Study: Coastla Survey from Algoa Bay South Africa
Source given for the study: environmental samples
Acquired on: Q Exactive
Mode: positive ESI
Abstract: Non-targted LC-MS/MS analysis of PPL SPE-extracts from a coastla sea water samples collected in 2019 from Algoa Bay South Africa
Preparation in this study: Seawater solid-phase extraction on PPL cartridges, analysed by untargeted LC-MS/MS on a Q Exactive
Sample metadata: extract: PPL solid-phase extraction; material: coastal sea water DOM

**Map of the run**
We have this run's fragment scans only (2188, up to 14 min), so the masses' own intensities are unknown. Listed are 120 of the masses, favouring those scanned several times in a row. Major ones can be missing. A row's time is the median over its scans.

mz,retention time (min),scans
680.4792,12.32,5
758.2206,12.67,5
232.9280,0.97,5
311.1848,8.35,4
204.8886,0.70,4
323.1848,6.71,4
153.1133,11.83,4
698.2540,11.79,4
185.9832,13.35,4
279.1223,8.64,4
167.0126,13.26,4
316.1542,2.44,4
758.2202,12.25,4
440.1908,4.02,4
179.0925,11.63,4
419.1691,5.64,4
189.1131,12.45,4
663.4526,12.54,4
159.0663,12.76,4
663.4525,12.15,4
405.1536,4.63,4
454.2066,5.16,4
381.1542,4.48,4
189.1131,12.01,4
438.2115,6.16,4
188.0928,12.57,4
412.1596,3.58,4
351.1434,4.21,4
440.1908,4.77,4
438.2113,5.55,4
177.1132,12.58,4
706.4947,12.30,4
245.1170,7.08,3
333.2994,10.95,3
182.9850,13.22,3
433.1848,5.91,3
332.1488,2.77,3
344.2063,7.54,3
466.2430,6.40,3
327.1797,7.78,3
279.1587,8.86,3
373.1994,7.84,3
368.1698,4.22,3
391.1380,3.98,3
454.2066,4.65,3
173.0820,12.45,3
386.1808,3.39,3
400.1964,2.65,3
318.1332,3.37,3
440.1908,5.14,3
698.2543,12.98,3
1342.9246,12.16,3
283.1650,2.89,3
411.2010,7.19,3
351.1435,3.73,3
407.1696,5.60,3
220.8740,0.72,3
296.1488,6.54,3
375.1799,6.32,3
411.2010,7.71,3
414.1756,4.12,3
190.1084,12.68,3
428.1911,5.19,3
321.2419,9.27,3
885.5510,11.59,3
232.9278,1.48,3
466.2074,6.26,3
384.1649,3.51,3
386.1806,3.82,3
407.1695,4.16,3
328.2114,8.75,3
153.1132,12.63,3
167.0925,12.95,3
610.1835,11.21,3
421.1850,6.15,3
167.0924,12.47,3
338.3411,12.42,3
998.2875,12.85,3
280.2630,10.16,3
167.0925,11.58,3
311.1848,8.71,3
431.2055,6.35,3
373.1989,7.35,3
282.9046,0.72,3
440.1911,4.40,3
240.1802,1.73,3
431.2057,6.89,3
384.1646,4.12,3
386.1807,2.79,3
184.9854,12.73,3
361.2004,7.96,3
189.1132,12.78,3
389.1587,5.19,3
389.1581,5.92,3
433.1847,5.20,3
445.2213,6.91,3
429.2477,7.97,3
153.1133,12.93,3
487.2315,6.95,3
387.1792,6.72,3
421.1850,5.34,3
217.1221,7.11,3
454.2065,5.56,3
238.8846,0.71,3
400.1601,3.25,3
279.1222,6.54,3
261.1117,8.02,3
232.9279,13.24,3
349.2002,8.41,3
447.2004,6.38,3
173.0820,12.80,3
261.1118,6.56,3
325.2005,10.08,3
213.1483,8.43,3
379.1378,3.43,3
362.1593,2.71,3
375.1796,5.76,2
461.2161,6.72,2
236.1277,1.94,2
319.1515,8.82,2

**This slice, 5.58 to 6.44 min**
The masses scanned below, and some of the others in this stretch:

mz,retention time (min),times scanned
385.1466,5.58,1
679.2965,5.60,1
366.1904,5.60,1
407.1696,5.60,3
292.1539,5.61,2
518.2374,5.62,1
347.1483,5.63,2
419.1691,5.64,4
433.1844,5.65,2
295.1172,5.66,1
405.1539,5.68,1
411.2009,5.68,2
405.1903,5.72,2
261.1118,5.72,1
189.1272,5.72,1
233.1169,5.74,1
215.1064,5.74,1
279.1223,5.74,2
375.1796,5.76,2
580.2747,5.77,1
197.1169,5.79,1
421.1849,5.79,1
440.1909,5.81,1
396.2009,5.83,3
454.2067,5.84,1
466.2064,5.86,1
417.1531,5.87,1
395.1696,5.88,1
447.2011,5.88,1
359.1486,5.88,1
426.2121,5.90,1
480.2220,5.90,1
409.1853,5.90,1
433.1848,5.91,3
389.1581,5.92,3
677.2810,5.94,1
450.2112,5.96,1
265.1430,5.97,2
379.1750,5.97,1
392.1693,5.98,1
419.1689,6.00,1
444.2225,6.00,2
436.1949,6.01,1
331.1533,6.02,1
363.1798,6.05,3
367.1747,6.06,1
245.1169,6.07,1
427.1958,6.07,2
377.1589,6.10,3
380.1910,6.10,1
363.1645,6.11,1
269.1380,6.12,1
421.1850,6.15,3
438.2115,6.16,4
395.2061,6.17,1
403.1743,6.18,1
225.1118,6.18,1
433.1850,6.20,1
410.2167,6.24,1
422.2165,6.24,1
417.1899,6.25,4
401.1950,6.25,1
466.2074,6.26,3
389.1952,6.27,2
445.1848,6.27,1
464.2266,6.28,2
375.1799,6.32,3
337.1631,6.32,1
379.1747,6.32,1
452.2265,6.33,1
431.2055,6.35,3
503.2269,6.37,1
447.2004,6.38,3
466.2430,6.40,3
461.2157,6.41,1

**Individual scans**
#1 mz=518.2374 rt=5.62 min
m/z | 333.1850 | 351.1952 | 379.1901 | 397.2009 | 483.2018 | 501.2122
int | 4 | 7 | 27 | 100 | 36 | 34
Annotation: Ion C27H36NO9+, likely [M+NH4]+ of C27H32O9; structure open. (p = 0.98).
Peak formulas, by exact mass:
501.2122: C27H33O9+ loss of NH3
483.2018: C27H31O8+ loss of H2O + NH3
397.2009: C24H29O5+ loss of C3H7NO4
379.1901: C24H27O4+ loss of C3H9NO5
351.1952: C23H27O3+ loss of C4H9NO6
333.1850: C23H25O2+ loss of C4H11NO7

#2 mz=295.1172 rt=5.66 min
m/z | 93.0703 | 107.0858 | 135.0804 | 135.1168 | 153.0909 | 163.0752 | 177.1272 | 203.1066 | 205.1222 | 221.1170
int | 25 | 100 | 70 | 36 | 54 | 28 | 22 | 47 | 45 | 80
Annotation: Ion C15H19O6+, likely [M+H]+ of C15H18O6; structure open. (p = 0.83).
Peak formulas, by exact mass:
221.1170: C13H17O3+ loss of C2H2O3
205.1222: C13H17O2+ loss of C2H2O4
203.1066: C13H15O2+ loss of C2H4O4
177.1272: C12H17O+ loss of C3H2O5
163.0752: C10H11O2+ loss of C5H8O4
153.0909: C9H13O2+ loss of C6H6O4
135.1168: C10H15+ loss of C5H4O6
107.0858: C8H11+ loss of C7H8O6
93.0703: C7H9+

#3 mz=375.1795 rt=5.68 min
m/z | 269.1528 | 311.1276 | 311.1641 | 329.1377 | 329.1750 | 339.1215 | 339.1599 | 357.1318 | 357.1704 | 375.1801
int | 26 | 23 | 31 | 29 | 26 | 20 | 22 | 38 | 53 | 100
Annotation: The ion is C21H27O6+. (p = 1.00).
Peak formulas, by exact mass:
375.1801: C21H27O6+ (precursor)
357.1704: C21H25O5+ loss of H2O
339.1599: C21H23O4+ loss of 2 H2O
329.1750: C20H25O4+ loss of CH2O2
311.1641: C20H23O3+ loss of CH2O2 + H2O
311.1276: C19H19O4+

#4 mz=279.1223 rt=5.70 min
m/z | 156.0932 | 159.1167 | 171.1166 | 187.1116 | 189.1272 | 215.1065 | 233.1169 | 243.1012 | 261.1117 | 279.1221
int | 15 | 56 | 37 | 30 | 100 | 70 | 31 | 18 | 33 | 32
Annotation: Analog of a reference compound (CC1C(=O)OC2C1CCC1(C)C(=O)C(=O)C(O)C(C)C21); mass difference -2.0157, -H2. (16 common, 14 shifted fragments) Ion C15H19O5+, neutral C15H18O5. Suggests two fewer hydrogens (one more ring or double bond). The formula is firmer than the structure.
Peak formulas, by exact mass:
279.1221: C15H19O5+ (precursor)
261.1117: C15H17O4+ loss of H2O
243.1012: C15H15O3+ loss of 2 H2O
233.1169: C14H17O3+ loss of CH2O2
215.1065: C14H15O2+ loss of CH2O2 + H2O
189.1272: C13H17O+ loss of C2H2O4
187.1116: C13H15O+ loss of C2H4O4
171.1166: C13H15+ loss of C2H4O5
159.1167: C12H15+ loss of C3H4O5
156.0932: C12H12+•

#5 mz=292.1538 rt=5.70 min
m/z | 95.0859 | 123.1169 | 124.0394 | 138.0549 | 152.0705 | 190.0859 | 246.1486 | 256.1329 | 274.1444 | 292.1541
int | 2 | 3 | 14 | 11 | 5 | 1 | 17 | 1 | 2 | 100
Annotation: Ion C16H22NO4+, likely [M+H]+ of C16H21NO4; structure open. (p = 0.98).
Peak formulas, by exact mass:
292.1541: C16H22NO4+ (precursor)
274.1444: C16H20NO3+ loss of H2O
256.1329: C16H18NO2+ loss of 2 H2O
246.1486: C15H20NO2+ loss of CH2O2
190.0859: C11H12NO2+ loss of C5H10O2
152.0705: C8H10NO2+ loss of C8H12O2
138.0549: C7H8NO2+ loss of C9H14O2
124.0394: C6H6NO2+ loss of C10H16O2
123.1169: C9H15+ loss of C7H7NO4
95.0859: C7H11+ loss of C9H11NO4

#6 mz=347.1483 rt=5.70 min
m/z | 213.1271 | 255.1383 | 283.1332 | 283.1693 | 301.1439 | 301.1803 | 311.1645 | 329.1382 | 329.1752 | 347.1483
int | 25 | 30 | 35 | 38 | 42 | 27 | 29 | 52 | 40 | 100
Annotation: The ion is C19H23O6+. (p = 1.00).
Peak formulas, by exact mass:
347.1483: C19H23O6+ (precursor)
329.1382: C19H21O5+ loss of H2O
301.1439: C18H21O4+ loss of CH2O2
283.1332: C18H19O3+ loss of CH2O2 + H2O
255.1383: C17H19O2+ loss of C2H4O4
213.1271: C15H17O+ loss of C4H6O5

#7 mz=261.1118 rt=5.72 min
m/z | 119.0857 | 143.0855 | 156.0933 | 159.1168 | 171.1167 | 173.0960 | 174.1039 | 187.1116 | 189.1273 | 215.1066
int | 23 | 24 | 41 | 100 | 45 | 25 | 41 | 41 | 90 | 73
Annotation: The ion is C15H17O4+. (p = 1.00).
Peak formulas, by exact mass:
215.1066: C14H15O2+ loss of CH2O2
189.1273: C13H17O+ loss of C2O3
187.1116: C13H15O+ loss of C2H2O3
174.1039: C12H14O+•
173.0960: C12H13O+ loss of C3H4O3
171.1167: C13H15+ loss of C2H2O4
159.1168: C12H15+ loss of C3H2O4
156.0933: C12H12+•
143.0855: C11H11+ loss of C4H6O4
119.0857: C9H11+ loss of C6H6O4

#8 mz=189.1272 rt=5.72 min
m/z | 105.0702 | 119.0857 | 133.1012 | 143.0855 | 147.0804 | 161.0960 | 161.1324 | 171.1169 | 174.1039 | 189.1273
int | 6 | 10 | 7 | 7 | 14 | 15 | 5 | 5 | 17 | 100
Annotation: The ion is C13H17O+. (p = 1.00).
Peak formulas, by exact mass:
189.1273: C13H17O+ (precursor)
174.1039: C12H14O+•
171.1169: C13H15+ loss of H2O
161.1324: C12H17+ loss of CO
161.0960: C11H13O+ loss of C2H4
147.0804: C10H11O+ loss of C3H6
143.0855: C11H11+ loss of C2H6O
119.0857: C9H11+ loss of C4H6O
105.0702: C8H9+ loss of C5H8O

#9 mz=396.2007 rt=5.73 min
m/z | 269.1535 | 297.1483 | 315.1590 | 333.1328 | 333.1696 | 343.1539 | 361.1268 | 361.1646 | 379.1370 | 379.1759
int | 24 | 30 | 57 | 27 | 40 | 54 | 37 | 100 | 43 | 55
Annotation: Ion C20H30NO7+, likely [M+NH4]+ of C20H26O7; structure open. (p = 0.97).
Peak formulas, by exact mass:
379.1759: C20H27O7+ loss of NH3
361.1646: C20H25O6+ loss of H2O + NH3
343.1539: C20H23O5+ loss of 2 H2O + NH3
333.1696: C19H25O5+ loss of CH5NO2
333.1328: C18H21O6+
315.1590: C19H23O4+
297.1483: C19H21O3+
269.1535: C18H21O2+

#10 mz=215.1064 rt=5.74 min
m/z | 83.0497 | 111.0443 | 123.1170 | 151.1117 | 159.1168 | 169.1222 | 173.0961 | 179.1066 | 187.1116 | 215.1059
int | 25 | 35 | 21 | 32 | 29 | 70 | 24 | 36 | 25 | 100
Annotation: The ion is C14H15O2+. (p = 1.00).
Peak formulas, by exact mass:
215.1059: C14H15O2+ (precursor)
187.1116: C13H15O+ loss of CO
173.0961: C12H13O+ loss of C2H2O
159.1168: C12H15+ loss of C2O2
111.0443: C6H7O2+ loss of C8H8
83.0497: C5H7O+ loss of C9H8O

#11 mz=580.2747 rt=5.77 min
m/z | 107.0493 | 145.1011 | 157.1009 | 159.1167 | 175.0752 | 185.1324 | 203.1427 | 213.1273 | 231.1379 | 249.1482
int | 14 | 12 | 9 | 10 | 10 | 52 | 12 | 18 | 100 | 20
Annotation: Ion C29H42NO11+, likely [M+NH4]+ of C29H38O11; structure open. (p = 0.97).
Peak formulas, by exact mass:
249.1482: C15H21O3+
231.1379: C15H19O2+
213.1273: C15H17O+
203.1427: C14H19O+
185.1324: C14H17+
175.0752: C11H11O2+
159.1167: C12H15+
157.1009: C12H13+
107.0493: C7H7O+

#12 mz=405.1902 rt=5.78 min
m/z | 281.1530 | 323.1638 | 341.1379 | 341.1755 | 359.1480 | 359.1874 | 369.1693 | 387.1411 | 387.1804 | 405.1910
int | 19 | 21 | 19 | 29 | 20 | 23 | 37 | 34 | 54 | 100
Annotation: The ion is C22H29O7+. (p = 1.00). Class: Prenol lipids.
Peak formulas, by exact mass:
405.1910: C22H29O7+ (precursor)
387.1804: C22H27O6+ loss of H2O
369.1693: C22H25O5+ loss of 2 H2O
341.1755: C21H25O4+ loss of CH2O2 + H2O
341.1379: C20H21O5+
323.1638: C21H23O3+

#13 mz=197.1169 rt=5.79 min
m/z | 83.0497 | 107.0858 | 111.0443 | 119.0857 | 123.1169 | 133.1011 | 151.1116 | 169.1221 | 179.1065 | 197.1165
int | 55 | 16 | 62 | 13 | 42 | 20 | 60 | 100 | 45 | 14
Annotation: The ion is C11H17O3+. (p = 0.99).
Peak formulas, by exact mass:
197.1165: C11H17O3+ (precursor)
179.1065: C11H15O2+ loss of H2O
169.1221: C10H17O2+ loss of CO
151.1116: C10H15O+ loss of CH2O2
123.1169: C9H15+ loss of C2H2O3
119.0857: C9H11+ loss of C2H6O3
111.0443: C6H7O2+ loss of C5H10O
107.0858: C8H11+ loss of C3H6O3
83.0497: C5H7O+ loss of C6H10O2

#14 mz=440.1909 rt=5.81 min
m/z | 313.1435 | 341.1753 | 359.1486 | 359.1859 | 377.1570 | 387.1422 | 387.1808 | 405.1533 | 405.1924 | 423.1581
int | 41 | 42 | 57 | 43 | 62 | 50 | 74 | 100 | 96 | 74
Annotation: Ion C21H30NO9+, likely [M+NH4]+ of C21H26O9; structure open.

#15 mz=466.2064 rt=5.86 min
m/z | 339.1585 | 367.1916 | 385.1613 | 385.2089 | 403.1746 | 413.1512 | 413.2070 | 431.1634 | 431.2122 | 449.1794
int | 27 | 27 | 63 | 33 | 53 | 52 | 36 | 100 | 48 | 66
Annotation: Ion C23H32NO9+, likely [M+NH4]+ of C23H28O9; structure open. (p = 0.95).
Peak formulas, by exact mass:
403.1746: C22H27O7+ loss of CH5NO2
339.1585: C21H23O4+

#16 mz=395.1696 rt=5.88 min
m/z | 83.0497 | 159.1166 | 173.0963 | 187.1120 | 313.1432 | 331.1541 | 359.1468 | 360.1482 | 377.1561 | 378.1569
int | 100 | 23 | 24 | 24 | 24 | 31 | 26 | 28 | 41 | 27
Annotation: Ion C20H27O8+, likely [M+H]+ of C20H26O8; structure open. (p = 0.93).
Peak formulas, by exact mass:
331.1541: C19H23O5+ loss of CH2O2 + H2O
313.1432: C19H21O4+
187.1120: C13H15O+
173.0963: C12H13O+
159.1166: C12H15+
83.0497: C5H7O+
Candidates for C20H26O8 [M+H]+, with the chance of each:
Glaucarubolone, CC1=CC(=O)C(O)C2(C)C1CC1OC(=O)C(O)C3C(C)C(O)C4(O)OCC13C42 (0.19)
CC1COC2C(O)C34C5CC(C(C)(C)C)C36CC(=O)OC6OC4(C(=O)O5)C12O (0.09)
CC1COC2CC34C5CC(C(C)(C)C)C36C(OC(=O)C6O)OC4(C(=O)O5)C12O (0.07)
CC1COC2C1C13OC4OC(=O)CC45C(C(C)(C)C)C(O)C(OC1=O)C35C2O (0.04)
something else (0.61)

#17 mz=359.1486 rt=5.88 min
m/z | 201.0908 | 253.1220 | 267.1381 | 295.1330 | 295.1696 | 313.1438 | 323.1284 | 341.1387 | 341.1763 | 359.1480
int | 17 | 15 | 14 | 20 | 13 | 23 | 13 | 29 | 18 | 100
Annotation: Comes out with scan 16, and together they fit one molecule, C20H26O8, as [M+H]+ there and [M+H-2H2O]+ here. So this ion is probably C20H23O6+.
Peak formulas, by exact mass:
359.1480: C20H23O6+ (precursor)
341.1387: C20H21O5+ loss of H2O
323.1284: C20H19O4+ loss of 2 H2O
313.1438: C19H21O4+ loss of CH2O2
295.1330: C19H19O3+ loss of CH2O2 + H2O
267.1381: C18H19O2+ loss of C2H4O4
253.1220: C17H17O2+ loss of C3H6O4
201.0908: C13H13O2+ loss of C7H10O4

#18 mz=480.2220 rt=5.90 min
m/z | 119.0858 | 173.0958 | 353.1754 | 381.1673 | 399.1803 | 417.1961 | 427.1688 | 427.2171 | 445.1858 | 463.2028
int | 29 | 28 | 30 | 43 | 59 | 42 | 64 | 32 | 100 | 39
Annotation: Ion C24H34NO9+, likely [M+NH4]+ of C24H30O9; structure open. (p = 0.93).
Peak formulas, by exact mass:
445.1858: C24H29O8+ loss of H2O + NH3
399.1803: C23H27O6+
353.1754: C22H25O4+
173.0958: C12H13O+
119.0858: C9H11+

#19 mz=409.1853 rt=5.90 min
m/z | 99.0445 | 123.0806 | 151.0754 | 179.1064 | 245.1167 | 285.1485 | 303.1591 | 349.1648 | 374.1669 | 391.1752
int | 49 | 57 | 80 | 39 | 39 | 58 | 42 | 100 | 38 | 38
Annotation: The ion is C21H29O8+. (p = 0.99).
Peak formulas, by exact mass:
391.1752: C21H27O7+ loss of H2O
349.1648: C19H25O6+ loss of C2H4O2
303.1591: C18H23O4+ loss of C3H6O4
285.1485: C18H21O3+ loss of C3H8O5
245.1167: C15H17O3+ loss of C6H12O5
179.1064: C11H15O2+
151.0754: C9H11O2+
123.0806: C8H11O+
99.0445: C5H7O2+

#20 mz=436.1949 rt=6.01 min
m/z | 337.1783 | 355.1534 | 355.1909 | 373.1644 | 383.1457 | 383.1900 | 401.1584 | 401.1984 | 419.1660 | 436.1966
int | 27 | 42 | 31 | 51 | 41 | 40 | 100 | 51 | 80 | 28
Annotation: Precursor loses H2O + NH3 to 401.1584. No formula scored well. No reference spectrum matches.

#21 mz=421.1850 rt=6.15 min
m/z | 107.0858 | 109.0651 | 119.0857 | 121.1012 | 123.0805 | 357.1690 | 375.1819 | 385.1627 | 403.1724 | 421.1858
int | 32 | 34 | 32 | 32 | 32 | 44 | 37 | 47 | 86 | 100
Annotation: Ion C22H29O8+, likely [M+H]+ of C22H28O8; structure open. (p = 0.83).
Peak formulas, by exact mass:
421.1858: C22H29O8+ (precursor)
375.1819: C21H27O6+ loss of CH2O2
123.0805: C8H11O+
121.1012: C9H13+
119.0857: C9H11+
109.0651: C7H9O+
107.0858: C8H11+

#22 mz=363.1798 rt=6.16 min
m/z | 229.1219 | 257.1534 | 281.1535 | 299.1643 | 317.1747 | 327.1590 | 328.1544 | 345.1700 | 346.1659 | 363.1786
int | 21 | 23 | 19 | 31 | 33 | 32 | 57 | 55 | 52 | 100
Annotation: Ion C20H27O6+, likely [M+H]+ of C20H26O6; structure open. (p = 0.90).
Peak formulas, by exact mass:
363.1786: C20H27O6+ (precursor)
345.1700: C20H25O5+ loss of H2O
327.1590: C20H23O4+ loss of 2 H2O
317.1747: C19H25O4+ loss of CH2O2
299.1643: C19H23O3+ loss of CH2O2 + H2O
281.1535: C19H21O2+
257.1534: C17H21O2+ loss of C3H6O4
229.1219: C15H17O2+ loss of C5H10O4

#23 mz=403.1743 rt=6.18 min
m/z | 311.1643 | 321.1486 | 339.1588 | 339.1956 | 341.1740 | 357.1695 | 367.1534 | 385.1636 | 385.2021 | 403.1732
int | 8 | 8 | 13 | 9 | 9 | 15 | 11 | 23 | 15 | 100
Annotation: Precursor loses 2 H2O to 367.1534, CH2O2 to 357.1695, CH2O2 + H2O to 339.1588. No formula scored well. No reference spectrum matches.

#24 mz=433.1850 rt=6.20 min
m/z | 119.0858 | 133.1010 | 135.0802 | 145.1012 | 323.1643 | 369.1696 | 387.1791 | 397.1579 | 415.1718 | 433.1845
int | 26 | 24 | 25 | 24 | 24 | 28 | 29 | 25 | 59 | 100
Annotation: Ion C23H29O8+, likely [M+H]+ of C23H28O8; structure open. (p = 0.86).
Peak formulas, by exact mass:
433.1845: C23H29O8+ (precursor)
369.1696: C22H25O5+ loss of CH2O2 + H2O
323.1643: C21H23O3+ loss of C2H6O5
119.0858: C9H11+

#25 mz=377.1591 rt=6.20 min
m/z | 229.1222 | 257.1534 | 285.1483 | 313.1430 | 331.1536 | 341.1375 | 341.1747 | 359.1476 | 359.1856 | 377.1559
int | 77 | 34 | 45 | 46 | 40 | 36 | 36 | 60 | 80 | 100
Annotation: Ion C20H25O7+, likely [M+H]+ of C20H24O7; structure open. (p = 0.72).
Peak formulas, by exact mass:
377.1559: C20H25O7+ (precursor)
331.1536: C19H23O5+ loss of CH2O2
313.1430: C19H21O4+ loss of CH2O2 + H2O
285.1483: C18H21O3+ loss of C2H4O4
257.1534: C17H21O2+ loss of C3H4O5
229.1222: C15H17O2+ loss of C5H8O5

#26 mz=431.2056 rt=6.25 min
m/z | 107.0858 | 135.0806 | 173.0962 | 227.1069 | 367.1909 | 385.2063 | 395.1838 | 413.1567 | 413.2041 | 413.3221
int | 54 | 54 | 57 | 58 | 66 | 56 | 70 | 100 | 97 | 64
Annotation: Ion C24H31O7+, likely [M+H]+ of C24H30O7; structure open. (p = 0.92).
Peak formulas, by exact mass:
367.1909: C23H27O4+ loss of CH2O2 + H2O
227.1069: C15H15O2+
173.0962: C12H13O+
107.0858: C8H11+
Candidates for C24H30O7 [M+H]+, with the chance of each:
Terretonin C, C=C1CC2(O)C3(C)CCC(=O)C(C)(C)C3=C(O)C(=O)C2(C)C2C(=O)OC(C)C(=O)C12C (0.19)
CC1OC2OC(=O)C3(C)CC4=C(CO)C5=C(CCC4(C)C(C1=O)C23)C(C)(C)OC(=O)C5 (0.05)
something else (0.76)

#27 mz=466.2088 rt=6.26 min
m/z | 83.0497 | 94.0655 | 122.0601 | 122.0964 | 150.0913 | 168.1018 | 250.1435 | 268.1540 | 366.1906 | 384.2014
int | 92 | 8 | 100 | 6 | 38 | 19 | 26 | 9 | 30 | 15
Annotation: By mass alone: 150.0913 C9H12NO+, 122.0964 C8H12N+, 122.0601 C7H8NO+, 94.0655 C6H8N+, 83.0497 C5H7O+. No formula scored well. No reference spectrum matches.

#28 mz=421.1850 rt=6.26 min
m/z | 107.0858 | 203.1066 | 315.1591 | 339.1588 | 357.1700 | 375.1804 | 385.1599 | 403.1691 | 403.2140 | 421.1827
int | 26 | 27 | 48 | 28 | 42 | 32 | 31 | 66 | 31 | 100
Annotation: Precursor loses CH2O2 to 375.1804, CH2O2 + H2O to 357.1700. By mass alone: 107.0858 C8H11+. No formula scored well. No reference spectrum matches.

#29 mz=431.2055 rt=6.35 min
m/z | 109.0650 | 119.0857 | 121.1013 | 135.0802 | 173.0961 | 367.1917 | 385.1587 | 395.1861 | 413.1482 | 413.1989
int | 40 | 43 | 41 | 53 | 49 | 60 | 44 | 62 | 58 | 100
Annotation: Ion C24H31O7+, likely [M+H]+ of C24H30O7; structure open. (p = 0.85).
Peak formulas, by exact mass:
395.1861: C24H27O5+ loss of 2 H2O
367.1917: C23H27O4+ loss of CH2O2 + H2O
173.0961: C12H13O+
121.1013: C9H13+
119.0857: C9H11+
109.0650: C7H9O+

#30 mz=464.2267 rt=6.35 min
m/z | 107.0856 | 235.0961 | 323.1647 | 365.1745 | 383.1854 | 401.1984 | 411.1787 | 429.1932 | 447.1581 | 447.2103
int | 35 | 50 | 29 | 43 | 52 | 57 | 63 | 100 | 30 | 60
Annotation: Ion C24H34NO8+, likely [M+NH4]+ of C24H30O8; structure open. (p = 0.76).
Peak formulas, by exact mass:
383.1854: C23H27O5+
365.1745: C23H25O4+
323.1647: C21H23O3+
235.0961: C13H15O4+
107.0856: C8H11+

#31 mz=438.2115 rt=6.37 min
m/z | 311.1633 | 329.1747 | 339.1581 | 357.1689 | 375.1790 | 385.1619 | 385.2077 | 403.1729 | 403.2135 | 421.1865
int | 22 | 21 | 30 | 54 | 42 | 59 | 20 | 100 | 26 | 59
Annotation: This mass peaks at the same time as that of scan 21, and together they fit one molecule, C22H28O8, as [M+H]+ there and [M+NH4]+ here. So this ion is probably C22H32NO8+.

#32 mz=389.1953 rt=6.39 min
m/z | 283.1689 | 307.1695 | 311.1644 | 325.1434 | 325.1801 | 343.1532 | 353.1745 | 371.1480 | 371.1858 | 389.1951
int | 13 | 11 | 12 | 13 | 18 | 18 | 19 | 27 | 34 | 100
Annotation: Ion C22H29O6+, likely [M+H]+ of C22H28O6; structure open. (p = 0.85).
Peak formulas, by exact mass:
389.1951: C22H29O6+ (precursor)
371.1858: C22H27O5+ loss of H2O
353.1745: C22H25O4+ loss of 2 H2O
325.1801: C21H25O3+ loss of CH2O2 + H2O
325.1434: C20H21O4+
311.1644: C20H23O3+ loss of C2H6O3
307.1695: C21H23O2+
283.1689: C19H23O2+ loss of C3H6O4
Candidates for C22H28O6 [M+H]+, with the chance of each:
Quassin, COC1=CC(C)C2CC3OC(=O)CC4C(C)=C(OC)C(=O)C(C2(C)C1=O)C34C (0.22)
CC(C)C12OC1CC1(O)C3(C)CCC4=C(COC4=O)C3CC3OC31C2CC=O (0.11)
COC1=CC(C)C2CC3OC(=O)C=C4C(C)C5OCOC5C(C43C)C2(C)C1=O (0.07)
CC12CCC(=O)C=C1CCC1C2C(=O)CC2(C)C1CCC21OC(=O)C(O)C1O (0.04)
something else (0.56)

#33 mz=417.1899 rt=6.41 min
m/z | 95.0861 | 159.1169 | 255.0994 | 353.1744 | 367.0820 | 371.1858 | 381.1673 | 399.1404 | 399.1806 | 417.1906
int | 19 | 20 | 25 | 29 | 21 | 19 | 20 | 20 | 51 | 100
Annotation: Ion C23H29O7+, likely [M+H]+ of C23H28O7; structure open. (p = 0.81).
Peak formulas, by exact mass:
417.1906: C23H29O7+ (precursor)
399.1806: C23H27O6+ loss of H2O
371.1858: C22H27O5+ loss of CH2O2
353.1744: C22H25O4+ loss of CH2O2 + H2O
159.1169: C12H15+
95.0861: C7H11+

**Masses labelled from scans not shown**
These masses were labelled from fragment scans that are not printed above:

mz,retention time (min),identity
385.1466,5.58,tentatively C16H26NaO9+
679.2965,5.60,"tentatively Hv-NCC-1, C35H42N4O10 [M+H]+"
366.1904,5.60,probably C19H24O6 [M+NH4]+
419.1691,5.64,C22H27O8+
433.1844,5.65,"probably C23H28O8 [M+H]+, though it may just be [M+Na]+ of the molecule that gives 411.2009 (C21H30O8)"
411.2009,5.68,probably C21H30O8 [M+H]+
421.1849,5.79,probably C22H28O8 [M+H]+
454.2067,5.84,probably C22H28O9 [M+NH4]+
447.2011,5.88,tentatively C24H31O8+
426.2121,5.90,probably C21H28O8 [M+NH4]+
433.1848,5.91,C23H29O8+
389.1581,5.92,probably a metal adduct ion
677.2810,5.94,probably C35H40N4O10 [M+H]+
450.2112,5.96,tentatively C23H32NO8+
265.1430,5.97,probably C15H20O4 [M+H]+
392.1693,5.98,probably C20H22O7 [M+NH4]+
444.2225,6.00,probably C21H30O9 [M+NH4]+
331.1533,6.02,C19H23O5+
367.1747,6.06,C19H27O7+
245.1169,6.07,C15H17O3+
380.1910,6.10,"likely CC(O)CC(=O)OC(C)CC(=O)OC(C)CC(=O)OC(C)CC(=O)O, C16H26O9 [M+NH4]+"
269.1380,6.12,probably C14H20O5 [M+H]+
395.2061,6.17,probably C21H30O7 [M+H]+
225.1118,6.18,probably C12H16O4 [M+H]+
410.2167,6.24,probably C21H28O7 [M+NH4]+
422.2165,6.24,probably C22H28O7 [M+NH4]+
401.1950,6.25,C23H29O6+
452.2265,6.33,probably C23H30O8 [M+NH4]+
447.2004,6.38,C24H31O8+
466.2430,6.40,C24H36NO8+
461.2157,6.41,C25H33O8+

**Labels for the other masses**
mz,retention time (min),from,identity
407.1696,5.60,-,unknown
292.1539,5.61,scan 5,probably C16H21NO4 [M+H]+
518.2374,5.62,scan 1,probably C27H32O9 [M+NH4]+
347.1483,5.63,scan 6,C19H23O6+
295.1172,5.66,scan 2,probably C15H18O6 [M+H]+
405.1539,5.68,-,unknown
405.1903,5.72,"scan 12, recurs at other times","C22H29O7+ (perhaps background, or a peak's tail)"
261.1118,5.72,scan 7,C15H17O4+
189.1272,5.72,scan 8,C13H17O+
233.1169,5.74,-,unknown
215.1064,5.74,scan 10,C14H15O2+
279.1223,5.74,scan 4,C15H19O5+
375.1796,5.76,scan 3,C21H27O6+
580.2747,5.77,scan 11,probably C29H38O11 [M+NH4]+
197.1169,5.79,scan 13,C11H17O3+
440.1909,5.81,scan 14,probably C21H26O9 [M+NH4]+
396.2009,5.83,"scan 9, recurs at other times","probably C20H26O7 [M+NH4]+ (perhaps background, or a peak's tail)"
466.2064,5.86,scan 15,probably C23H28O9 [M+NH4]+
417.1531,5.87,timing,probably [M+Na]+ of the molecule that gives 395.1696 (C20H26O8)
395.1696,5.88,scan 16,probably C20H26O8 [M+H]+
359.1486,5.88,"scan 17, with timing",probably [M+H-2H2O]+ of the molecule that gives 395.1696 (C20H26O8)
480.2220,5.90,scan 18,probably C24H30O9 [M+NH4]+
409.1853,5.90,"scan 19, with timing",probably [M+H]+ of the molecule that gives 426.2121 (C21H28O8)
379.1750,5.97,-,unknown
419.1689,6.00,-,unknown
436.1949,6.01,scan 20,unknown
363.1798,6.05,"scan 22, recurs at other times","probably C20H26O6 [M+H]+ (perhaps background, or a peak's tail)"
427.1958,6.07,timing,probably [M+H]+ of the molecule that gives 444.2225 (C21H30O9)
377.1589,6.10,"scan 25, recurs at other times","probably C20H24O7 [M+H]+ (perhaps background, or a peak's tail)"
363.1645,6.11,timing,probably [M+H]+ of the molecule that gives 380.1910 (C16H26O9)
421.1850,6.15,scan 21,probably C22H28O8 [M+H]+
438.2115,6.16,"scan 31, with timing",probably [M+NH4]+ of the molecule that gives 421.1850 (C22H28O8)
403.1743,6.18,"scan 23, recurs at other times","unknown (perhaps background, or a peak's tail)"
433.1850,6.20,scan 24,probably C23H28O8 [M+H]+
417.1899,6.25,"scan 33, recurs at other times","probably C23H28O7 [M+H]+ (perhaps background, or a peak's tail)"
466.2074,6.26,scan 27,unknown
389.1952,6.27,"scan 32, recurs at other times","probably C22H28O6 [M+H]+ (perhaps background, or a peak's tail)"
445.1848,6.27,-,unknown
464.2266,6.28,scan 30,probably C24H30O8 [M+NH4]+
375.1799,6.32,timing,probably [M+H-H2O]+ of the molecule that gives 410.2167 (C21H28O7)
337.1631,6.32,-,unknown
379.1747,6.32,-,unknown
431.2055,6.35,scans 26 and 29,probably C24H30O7 [M+H]+
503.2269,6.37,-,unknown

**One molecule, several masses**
- At 5.88 min, 3 masses probably come from one molecule, C20H26O8: 395.1696 [M+H]+, 417.1531 [M+Na]+ and 359.1486 [M+H-2H2O]+.
- At 5.90 min, 2 masses probably come from one molecule, C21H28O8: 426.2121 [M+NH4]+ and 409.1853 [M+H]+.
- At 6.00 min, 2 masses probably come from one molecule, C21H30O9: 444.2225 [M+NH4]+ and 427.1958 [M+H]+.
- At 6.10 min, 2 masses probably come from one molecule, likely CC(O)CC(=O)OC(C)CC(=O)OC(C)CC(=O)OC(C)CC(=O)O (C16H26O9): 380.1910 [M+NH4]+ and 363.1645 [M+H]+.
- At 6.15 min, 2 masses probably come from one molecule, C22H28O8: 421.1850 [M+H]+ and 438.2115 [M+NH4]+.
- At 6.24 min, 2 masses probably come from one molecule, C21H28O7: 410.2167 [M+NH4]+ and 375.1799 [M+H-H2O]+.